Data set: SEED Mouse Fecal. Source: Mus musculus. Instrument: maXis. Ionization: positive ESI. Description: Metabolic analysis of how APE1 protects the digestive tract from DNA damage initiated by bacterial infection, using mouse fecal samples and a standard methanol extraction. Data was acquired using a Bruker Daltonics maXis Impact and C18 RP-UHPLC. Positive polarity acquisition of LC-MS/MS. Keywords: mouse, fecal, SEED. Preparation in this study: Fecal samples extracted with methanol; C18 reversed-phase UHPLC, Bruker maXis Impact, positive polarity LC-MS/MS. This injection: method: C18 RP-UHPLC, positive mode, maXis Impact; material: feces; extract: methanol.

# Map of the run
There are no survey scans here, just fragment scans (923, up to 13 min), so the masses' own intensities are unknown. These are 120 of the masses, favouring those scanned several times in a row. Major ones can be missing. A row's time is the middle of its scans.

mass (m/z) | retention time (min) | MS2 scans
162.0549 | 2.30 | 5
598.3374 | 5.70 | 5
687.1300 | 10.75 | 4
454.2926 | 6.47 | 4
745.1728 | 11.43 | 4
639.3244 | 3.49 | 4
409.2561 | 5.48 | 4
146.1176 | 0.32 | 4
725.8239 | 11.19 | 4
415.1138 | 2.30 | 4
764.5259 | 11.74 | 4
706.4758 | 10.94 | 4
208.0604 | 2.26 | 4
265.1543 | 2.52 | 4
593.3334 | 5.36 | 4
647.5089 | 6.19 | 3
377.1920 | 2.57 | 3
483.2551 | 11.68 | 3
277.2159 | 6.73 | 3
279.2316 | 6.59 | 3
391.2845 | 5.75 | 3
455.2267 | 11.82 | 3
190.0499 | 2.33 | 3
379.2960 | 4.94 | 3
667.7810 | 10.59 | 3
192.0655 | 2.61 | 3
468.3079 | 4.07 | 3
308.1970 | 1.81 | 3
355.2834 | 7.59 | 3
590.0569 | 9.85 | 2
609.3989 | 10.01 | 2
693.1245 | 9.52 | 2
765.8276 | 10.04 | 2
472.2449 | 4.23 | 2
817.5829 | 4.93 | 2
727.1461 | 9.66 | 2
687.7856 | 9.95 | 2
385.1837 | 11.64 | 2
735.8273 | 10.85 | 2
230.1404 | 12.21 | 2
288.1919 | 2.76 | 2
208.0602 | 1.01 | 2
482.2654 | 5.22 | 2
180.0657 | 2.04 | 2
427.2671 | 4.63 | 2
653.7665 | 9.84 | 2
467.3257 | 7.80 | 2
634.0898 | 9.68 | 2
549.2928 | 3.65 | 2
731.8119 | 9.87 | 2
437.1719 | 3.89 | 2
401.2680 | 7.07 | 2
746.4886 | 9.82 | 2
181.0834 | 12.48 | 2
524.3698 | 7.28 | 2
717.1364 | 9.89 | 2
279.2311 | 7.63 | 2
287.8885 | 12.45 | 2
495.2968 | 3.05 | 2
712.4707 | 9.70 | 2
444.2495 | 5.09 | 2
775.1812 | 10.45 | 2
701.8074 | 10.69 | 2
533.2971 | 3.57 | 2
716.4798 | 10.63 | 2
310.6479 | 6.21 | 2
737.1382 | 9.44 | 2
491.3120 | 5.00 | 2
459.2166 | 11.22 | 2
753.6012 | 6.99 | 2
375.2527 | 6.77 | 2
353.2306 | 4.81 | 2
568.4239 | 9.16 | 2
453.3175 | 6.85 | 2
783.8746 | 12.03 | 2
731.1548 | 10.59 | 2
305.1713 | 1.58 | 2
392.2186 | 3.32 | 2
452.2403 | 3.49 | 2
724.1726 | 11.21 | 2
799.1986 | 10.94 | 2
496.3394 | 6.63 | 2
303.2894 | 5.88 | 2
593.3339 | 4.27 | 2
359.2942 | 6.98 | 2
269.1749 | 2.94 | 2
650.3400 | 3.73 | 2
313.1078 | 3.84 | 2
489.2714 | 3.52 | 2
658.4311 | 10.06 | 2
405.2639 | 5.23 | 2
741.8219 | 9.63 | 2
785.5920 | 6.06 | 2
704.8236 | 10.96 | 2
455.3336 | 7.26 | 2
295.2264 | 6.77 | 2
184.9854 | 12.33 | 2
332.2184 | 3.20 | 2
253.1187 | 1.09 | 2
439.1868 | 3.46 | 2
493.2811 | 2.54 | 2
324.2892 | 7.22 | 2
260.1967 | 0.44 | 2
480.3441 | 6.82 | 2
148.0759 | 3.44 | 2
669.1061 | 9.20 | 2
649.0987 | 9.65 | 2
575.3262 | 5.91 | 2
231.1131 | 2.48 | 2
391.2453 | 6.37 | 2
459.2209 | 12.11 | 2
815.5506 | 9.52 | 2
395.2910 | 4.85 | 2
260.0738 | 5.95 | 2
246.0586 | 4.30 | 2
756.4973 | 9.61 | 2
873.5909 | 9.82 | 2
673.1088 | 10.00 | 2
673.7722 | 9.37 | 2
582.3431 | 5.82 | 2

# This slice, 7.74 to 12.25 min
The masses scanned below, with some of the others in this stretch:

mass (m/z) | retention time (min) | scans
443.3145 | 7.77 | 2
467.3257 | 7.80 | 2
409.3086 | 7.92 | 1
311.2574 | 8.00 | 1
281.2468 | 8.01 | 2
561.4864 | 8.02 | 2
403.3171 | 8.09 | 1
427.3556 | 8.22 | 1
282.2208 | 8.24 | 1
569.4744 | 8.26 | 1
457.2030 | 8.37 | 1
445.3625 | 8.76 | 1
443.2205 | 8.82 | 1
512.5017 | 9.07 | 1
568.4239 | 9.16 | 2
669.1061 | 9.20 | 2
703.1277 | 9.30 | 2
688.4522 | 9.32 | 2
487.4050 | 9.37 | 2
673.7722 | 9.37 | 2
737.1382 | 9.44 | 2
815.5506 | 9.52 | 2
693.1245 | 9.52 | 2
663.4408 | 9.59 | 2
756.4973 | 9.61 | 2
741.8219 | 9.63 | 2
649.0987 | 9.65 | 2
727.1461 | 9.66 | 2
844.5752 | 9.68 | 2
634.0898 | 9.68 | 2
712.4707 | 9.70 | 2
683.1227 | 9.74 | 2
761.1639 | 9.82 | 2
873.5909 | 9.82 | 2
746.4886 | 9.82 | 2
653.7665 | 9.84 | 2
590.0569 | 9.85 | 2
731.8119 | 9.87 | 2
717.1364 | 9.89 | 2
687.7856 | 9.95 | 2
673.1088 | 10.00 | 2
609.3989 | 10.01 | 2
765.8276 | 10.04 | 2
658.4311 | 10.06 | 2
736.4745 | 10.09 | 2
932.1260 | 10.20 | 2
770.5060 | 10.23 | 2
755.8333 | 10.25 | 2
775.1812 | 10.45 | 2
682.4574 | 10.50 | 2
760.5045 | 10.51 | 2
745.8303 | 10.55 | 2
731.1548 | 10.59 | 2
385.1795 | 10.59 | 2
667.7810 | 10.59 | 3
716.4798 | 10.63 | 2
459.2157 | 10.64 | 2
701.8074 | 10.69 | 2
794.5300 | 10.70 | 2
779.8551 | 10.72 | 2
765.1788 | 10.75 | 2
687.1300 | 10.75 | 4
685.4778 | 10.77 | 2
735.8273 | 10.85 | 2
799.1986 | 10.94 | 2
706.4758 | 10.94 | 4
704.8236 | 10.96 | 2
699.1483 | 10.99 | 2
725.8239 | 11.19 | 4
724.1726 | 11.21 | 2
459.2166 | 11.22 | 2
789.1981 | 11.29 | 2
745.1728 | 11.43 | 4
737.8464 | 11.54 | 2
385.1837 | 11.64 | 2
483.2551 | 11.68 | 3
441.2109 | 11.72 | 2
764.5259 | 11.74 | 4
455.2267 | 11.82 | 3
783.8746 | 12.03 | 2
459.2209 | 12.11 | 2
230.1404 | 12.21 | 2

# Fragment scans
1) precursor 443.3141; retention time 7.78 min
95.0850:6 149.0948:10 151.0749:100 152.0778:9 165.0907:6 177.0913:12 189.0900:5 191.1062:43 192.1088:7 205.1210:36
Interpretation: Tentatively CC(=CCCC1(C)CCc2c(C)c(O)cc(C)c2O1)CCC=C(C)CCCC(C)C(=O)O or a related isomer (C28H42O4, [M+H]+). Class: Prenol lipids.
Possible structures for C28H42O4 [M+H]+ (probability):
8% CC(=CCCC1(C)CCc2c(C)c(O)cc(C)c2O1)CCC=C(C)CCCC(C)C(=O)O
8% COc1cc(C)c2c(c1)CCC(C)(CCC=C(C)CCC=C(C)CCCC(C)C(=O)O)O2
7% CC(=CCCC1(C)CCc2cc(O)c(C)c(C)c2O1)CCC=C(C)CCCC(C)C(=O)O (in silico)
4% COC(=O)C(C)CCCC(C)=CCCC(C)=CCCC1(C)CCc2cc(O)cc(C)c2O1
73% none of these
Peak formulas, by exact mass:
95.0850 = C7H11+
151.0749 = C9H11O2+
165.0907 = C10H13O2+
177.0913 = C11H13O2+
189.0900 = C12H13O2+
191.1062 = C12H15O2+

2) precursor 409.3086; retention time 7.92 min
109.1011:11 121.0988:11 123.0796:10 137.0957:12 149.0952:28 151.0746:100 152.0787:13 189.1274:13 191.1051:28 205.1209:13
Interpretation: Tentative composition C28H41O2+. A better scan would help confirm this.
Peak formulas, by exact mass:
109.1011 = C8H13+
123.0796 = C8H11O+
137.0957 = C9H13O+
149.0952 = C10H13O+
151.0746 = C9H11O2+
189.1274 = C13H17O+

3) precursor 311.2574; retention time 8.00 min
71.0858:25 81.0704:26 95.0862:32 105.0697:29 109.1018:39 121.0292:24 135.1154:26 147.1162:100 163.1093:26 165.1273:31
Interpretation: Tentatively the lipid FA 18:2;O methyl ester (C19H34O3, [M+H]+).
Peak formulas, by exact mass:
71.0858 = C5H11+
81.0704 = C6H9+
95.0862 = C7H11+
105.0697 = C8H9+
109.1018 = C8H13+
147.1162 = C11H15+
165.1273 = C11H17O+

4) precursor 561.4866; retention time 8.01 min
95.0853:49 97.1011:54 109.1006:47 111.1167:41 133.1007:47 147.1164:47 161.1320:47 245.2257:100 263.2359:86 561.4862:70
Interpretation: Composition C36H65O4+; not identified further.
Peak formulas, by exact mass:
95.0853 = C7H11+
97.1011 = C7H13+
109.1006 = C8H13+
111.1167 = C8H15+
133.1007 = C10H13+
147.1164 = C11H15+
161.1320 = C12H17+
245.2257 = C18H29+
263.2359 = C18H31O+
561.4862 = C36H65O4+ (precursor)

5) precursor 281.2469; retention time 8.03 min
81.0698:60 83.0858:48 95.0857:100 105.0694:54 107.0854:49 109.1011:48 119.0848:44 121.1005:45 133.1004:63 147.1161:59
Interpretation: Composition C18H33O2+; not identified further.
Peak formulas, by exact mass:
81.0698 = C6H9+
83.0858 = C6H11+
95.0857 = C7H11+
105.0694 = C8H9+
107.0854 = C8H11+
109.1011 = C8H13+
119.0848 = C9H11+
121.1005 = C9H13+
133.1004 = C10H13+
147.1161 = C11H15+

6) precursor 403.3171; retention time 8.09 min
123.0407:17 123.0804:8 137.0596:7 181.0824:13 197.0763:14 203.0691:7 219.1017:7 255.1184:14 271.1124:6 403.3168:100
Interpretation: Unassigned.

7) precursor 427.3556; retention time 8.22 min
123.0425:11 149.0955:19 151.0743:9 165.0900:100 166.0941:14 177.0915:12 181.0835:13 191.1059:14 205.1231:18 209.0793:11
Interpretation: C29H47O2+; most likely C29H46O2 as [M+H]+. No structure assigned. Class: Prenol lipids.
Peak formulas, by exact mass:
149.0955 = C10H13O+
151.0743 = C9H11O2+
165.0900 = C10H13O2+
177.0915 = C11H13O2+
191.1059 = C12H15O2+
205.1231 = C13H17O2+

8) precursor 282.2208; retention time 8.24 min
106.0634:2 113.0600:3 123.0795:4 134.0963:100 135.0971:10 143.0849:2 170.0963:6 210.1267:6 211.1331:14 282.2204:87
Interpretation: Tentatively N-phenyl-4-(2,4,4-trimethylpentan-2-yl)aniline, CC(C)(C)CC(C)(C)c1ccc(Nc2ccccc2)cc1 (C20H27N, [M+H]+).
Possible structures for C20H27N [M+H]+ (probability):
57% N-phenyl-4-(2,4,4-trimethylpentan-2-yl)aniline, CC(C)(C)CC(C)(C)c1ccc(Nc2ccccc2)cc1
10% DBDPA, CC(C)(C)c1ccc(Nc2ccc(C(C)(C)C)cc2)cc1
6% 4-(2-methylheptan-2-yl)-N-phenylaniline, CCCCCC(C)(C)c1ccc(Nc2ccccc2)cc1
27% none of these
Peak formulas, by exact mass:
134.0963 = C9H12N+
170.0963 = C12H12N+
210.1267 = C15H16N+ (C5H12 lost)
282.2204 = C20H28N+ (precursor)

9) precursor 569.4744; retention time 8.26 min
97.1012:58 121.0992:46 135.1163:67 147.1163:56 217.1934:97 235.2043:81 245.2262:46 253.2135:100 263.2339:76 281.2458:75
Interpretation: Fragments with one fitting formula: 147.1163 C11H15+, 135.1163 C10H15+, 97.1012 C7H13+.

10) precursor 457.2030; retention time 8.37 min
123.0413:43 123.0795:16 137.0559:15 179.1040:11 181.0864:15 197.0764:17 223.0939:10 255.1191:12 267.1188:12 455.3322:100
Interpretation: Unknown.

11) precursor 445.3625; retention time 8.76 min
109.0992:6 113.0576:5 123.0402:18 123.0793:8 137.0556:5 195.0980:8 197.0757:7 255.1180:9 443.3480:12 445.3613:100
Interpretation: No confident match or formula.

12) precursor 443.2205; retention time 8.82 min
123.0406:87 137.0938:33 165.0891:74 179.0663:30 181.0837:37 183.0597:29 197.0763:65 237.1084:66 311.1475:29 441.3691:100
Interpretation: No annotation.

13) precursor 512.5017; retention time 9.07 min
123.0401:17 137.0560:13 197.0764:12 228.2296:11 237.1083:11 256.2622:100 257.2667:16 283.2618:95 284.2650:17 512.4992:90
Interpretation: Candidate ion formulas, none certain: C32H66NO3+ 0.37.

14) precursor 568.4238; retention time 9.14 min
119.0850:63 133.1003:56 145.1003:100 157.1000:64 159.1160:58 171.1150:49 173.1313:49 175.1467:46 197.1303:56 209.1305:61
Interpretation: Fragments with one fitting formula: 159.1160 C12H15+, 145.1003 C11H13+, 133.1003 C10H13+, 119.0850 C9H11+.

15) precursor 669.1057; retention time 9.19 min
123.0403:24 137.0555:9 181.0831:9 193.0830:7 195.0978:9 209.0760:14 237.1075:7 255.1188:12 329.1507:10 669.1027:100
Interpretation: Unknown.

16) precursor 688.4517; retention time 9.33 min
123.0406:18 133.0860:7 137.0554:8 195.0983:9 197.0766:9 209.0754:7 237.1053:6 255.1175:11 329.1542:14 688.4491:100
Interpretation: Fragments with one fitting formula: 133.0860 C6H13O3+. Possible markers: 133.0860 (polyethylene glycol unit).

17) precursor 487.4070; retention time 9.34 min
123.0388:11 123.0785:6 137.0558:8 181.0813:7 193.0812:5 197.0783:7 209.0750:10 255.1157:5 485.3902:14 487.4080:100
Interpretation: No annotation.

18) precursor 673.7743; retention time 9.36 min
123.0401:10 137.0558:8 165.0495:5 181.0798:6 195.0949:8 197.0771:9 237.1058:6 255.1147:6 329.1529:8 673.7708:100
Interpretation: No annotation.

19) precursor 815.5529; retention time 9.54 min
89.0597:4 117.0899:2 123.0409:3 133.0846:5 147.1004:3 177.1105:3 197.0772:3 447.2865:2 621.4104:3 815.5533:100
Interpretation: Fragments with one fitting formula: 89.0597 C4H9O2+. Possible markers: 89.0597 (polyethylene glycol unit).

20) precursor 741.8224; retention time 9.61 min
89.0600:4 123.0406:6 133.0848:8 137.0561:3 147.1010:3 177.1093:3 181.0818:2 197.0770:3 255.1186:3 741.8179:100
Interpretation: Fragments with one fitting formula: 89.0600 C4H9O2+. Possible markers: 89.0600 (polyethylene glycol unit).

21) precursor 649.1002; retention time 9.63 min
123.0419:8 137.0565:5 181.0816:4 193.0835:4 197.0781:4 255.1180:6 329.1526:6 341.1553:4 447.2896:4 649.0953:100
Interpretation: Unassigned.

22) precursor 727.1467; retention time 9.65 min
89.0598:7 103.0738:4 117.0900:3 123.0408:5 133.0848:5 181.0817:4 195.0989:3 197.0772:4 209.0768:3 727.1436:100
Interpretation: Fragments with one fitting formula: 89.0598 C4H9O2+. Possible markers: 89.0598 (polyethylene glycol unit).

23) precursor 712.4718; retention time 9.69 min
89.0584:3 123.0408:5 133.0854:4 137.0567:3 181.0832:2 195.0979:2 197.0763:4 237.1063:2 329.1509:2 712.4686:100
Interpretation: Unknown.

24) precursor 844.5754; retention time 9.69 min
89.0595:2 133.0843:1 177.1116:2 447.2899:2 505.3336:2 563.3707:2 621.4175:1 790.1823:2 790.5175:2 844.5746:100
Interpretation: Fragments with one fitting formula: 89.0595 C4H9O2+. Possible markers: 89.0595 (polyethylene glycol unit).

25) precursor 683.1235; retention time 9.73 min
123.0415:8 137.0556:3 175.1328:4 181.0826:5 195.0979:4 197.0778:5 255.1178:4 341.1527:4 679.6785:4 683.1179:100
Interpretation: Not annotated.

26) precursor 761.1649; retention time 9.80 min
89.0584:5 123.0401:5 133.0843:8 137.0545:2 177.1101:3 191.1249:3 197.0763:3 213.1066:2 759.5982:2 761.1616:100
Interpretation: Unknown.

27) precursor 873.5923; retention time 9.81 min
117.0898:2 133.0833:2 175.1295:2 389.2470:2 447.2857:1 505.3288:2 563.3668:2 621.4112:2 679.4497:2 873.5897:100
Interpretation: No confident match or formula.

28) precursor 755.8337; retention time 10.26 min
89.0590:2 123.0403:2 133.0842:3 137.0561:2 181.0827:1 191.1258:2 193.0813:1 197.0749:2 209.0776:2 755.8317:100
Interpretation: Fragments with one fitting formula: 89.0590 C4H9O2+. Possible markers: 89.0590 (polyethylene glycol unit).

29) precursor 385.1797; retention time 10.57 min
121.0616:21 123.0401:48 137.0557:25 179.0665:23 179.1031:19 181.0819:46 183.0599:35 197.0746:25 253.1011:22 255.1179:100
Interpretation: Unknown.

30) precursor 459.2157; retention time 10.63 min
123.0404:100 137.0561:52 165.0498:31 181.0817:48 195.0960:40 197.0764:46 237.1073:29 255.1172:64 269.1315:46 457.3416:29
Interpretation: Candidate ion formulas, none certain: C21H35N2O7S+ 0.22.

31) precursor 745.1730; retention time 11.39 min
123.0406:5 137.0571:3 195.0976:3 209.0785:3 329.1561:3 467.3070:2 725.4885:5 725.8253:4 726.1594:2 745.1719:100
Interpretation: Tentative composition C36H34NaO16+.

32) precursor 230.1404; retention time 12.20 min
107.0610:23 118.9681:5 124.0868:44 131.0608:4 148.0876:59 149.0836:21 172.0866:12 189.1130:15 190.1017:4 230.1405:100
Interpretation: Composition C12H16N5+; not identified further. Class: Diazines.
Peak formulas, by exact mass:
107.0610 = C6H7N2+
124.0868 = C6H10N3+
131.0608 = C8H7N2+ (C4H9N3 lost)
148.0876 = C8H10N3+ (C4H6N2 lost)
172.0866 = C10H10N3+ (C2H6N2 lost)
189.1130 = C10H13N4+ (C2H3N lost)
230.1405 = C12H16N5+ (precursor)

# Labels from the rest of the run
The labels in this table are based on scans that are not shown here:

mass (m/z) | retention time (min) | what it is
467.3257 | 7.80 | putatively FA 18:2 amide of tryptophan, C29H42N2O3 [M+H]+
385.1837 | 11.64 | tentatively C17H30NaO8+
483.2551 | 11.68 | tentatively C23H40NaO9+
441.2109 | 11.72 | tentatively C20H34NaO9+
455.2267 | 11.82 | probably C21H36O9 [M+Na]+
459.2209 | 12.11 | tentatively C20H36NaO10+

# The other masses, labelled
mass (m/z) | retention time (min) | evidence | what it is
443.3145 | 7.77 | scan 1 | tentatively CC(=CCCC1(C)CCc2c(C)c(O)cc(C)c2O1)CCC=C(C)CCCC(C)C(=O)O or an isomer, C28H42O4 [M+H]+
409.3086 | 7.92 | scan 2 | tentatively C28H41O2+
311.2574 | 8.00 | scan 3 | tentatively FA 18:2;O methyl ester, C19H34O3 [M+H]+
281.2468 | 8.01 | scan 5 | C18H33O2+
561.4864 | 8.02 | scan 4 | C36H65O4+
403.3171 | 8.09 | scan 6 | no label
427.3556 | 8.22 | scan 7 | probably C29H46O2 [M+H]+
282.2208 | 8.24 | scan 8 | tentatively N-phenyl-4-(2,4,4-trimethylpentan-2-yl)aniline, C20H27N [M+H]+, usually a lab contaminant
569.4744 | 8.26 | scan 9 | no label
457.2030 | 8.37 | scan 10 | no label
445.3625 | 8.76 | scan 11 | no label
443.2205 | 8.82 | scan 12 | no label
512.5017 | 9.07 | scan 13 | no label
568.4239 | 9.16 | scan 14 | no label
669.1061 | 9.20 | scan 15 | no label
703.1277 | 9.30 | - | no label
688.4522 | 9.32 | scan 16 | no label
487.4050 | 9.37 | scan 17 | no label
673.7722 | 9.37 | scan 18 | no label
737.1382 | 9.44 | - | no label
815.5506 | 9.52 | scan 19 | no label
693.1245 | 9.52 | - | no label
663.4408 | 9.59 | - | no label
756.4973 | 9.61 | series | likely a PEG-type polymer or detergent, in a series with steps of C2H4O
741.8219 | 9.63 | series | likely a PEG-type polymer or detergent, in a series with steps of C2H4O
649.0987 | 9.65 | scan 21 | no label
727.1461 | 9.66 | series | likely a PEG-type polymer or detergent, in a series with steps of C2H4O
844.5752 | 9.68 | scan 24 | no label
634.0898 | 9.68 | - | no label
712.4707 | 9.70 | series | likely a PEG-type polymer or detergent, in a series with steps of C2H4O
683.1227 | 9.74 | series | likely a PEG-type polymer or detergent, in a series with steps of C2H4O
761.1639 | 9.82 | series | likely a PEG-type polymer or detergent, in a series with steps of C2H4O
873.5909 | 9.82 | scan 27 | no label
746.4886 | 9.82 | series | likely a PEG-type polymer or detergent, in a series with steps of C2H4O
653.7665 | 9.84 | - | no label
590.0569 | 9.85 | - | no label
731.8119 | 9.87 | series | likely a PEG-type polymer or detergent, in a series with steps of C2H4O
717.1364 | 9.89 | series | likely a PEG-type polymer or detergent, in a series with steps of C2H4O
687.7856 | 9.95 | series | likely a PEG-type polymer or detergent, in a series with steps of C2H4O
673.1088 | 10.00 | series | likely a PEG-type polymer or detergent, in a series with steps of C2H4O
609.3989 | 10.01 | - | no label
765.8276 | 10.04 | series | likely a PEG-type polymer or detergent, in a series with steps of C2H4O
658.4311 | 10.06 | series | likely a PEG-type polymer or detergent, in a series with steps of C2H4O
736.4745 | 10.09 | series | likely a PEG-type polymer or detergent, in a series with steps of C2H4O
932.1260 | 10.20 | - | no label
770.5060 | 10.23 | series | likely a PEG-type polymer or detergent, in a series with steps of C2H4O
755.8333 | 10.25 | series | likely a PEG-type polymer or detergent, in a series with steps of C2H4O
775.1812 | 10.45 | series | likely a PEG-type polymer or detergent, in a series with steps of C2H4O
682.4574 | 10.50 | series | likely a PEG-type polymer or detergent, in a series with steps of C2H4O
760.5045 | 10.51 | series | likely a PEG-type polymer or detergent, in a series with steps of C2H4O
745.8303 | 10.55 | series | likely a PEG-type polymer or detergent, in a series with steps of C2H4O
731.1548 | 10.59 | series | likely a PEG-type polymer or detergent, in a series with steps of C2H4O
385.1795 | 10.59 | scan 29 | no label
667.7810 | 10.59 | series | likely a PEG-type polymer or detergent, in a series with steps of C2H4O
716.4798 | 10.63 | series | likely a PEG-type polymer or detergent, in a series with steps of C2H4O
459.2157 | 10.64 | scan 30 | no label
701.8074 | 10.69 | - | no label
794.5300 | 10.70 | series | likely a PEG-type polymer or detergent, in a series with steps of C2H4O
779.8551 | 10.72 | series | likely a PEG-type polymer or detergent, in a series with steps of C2H4O
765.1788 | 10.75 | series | likely a PEG-type polymer or detergent, in a series with steps of C2H4O
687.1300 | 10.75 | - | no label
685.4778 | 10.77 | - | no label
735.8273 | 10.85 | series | likely a PEG-type polymer or detergent, in a series with steps of C2H4O
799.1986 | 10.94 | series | likely a PEG-type polymer or detergent, in a series with steps of C2H4O
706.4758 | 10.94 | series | likely a PEG-type polymer or detergent, in a series with steps of C2H4O
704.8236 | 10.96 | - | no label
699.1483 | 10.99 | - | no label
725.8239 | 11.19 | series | likely a PEG-type polymer or detergent, in a series with steps of C2H4O
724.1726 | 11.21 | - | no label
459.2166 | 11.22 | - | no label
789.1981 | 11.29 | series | likely a PEG-type polymer or detergent, in a series with steps of C2H4O
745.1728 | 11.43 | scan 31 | tentatively C36H34NaO16+, in a PEG-type series, so probably a contaminant
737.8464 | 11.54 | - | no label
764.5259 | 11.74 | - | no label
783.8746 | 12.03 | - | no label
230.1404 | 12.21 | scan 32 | C12H16N5+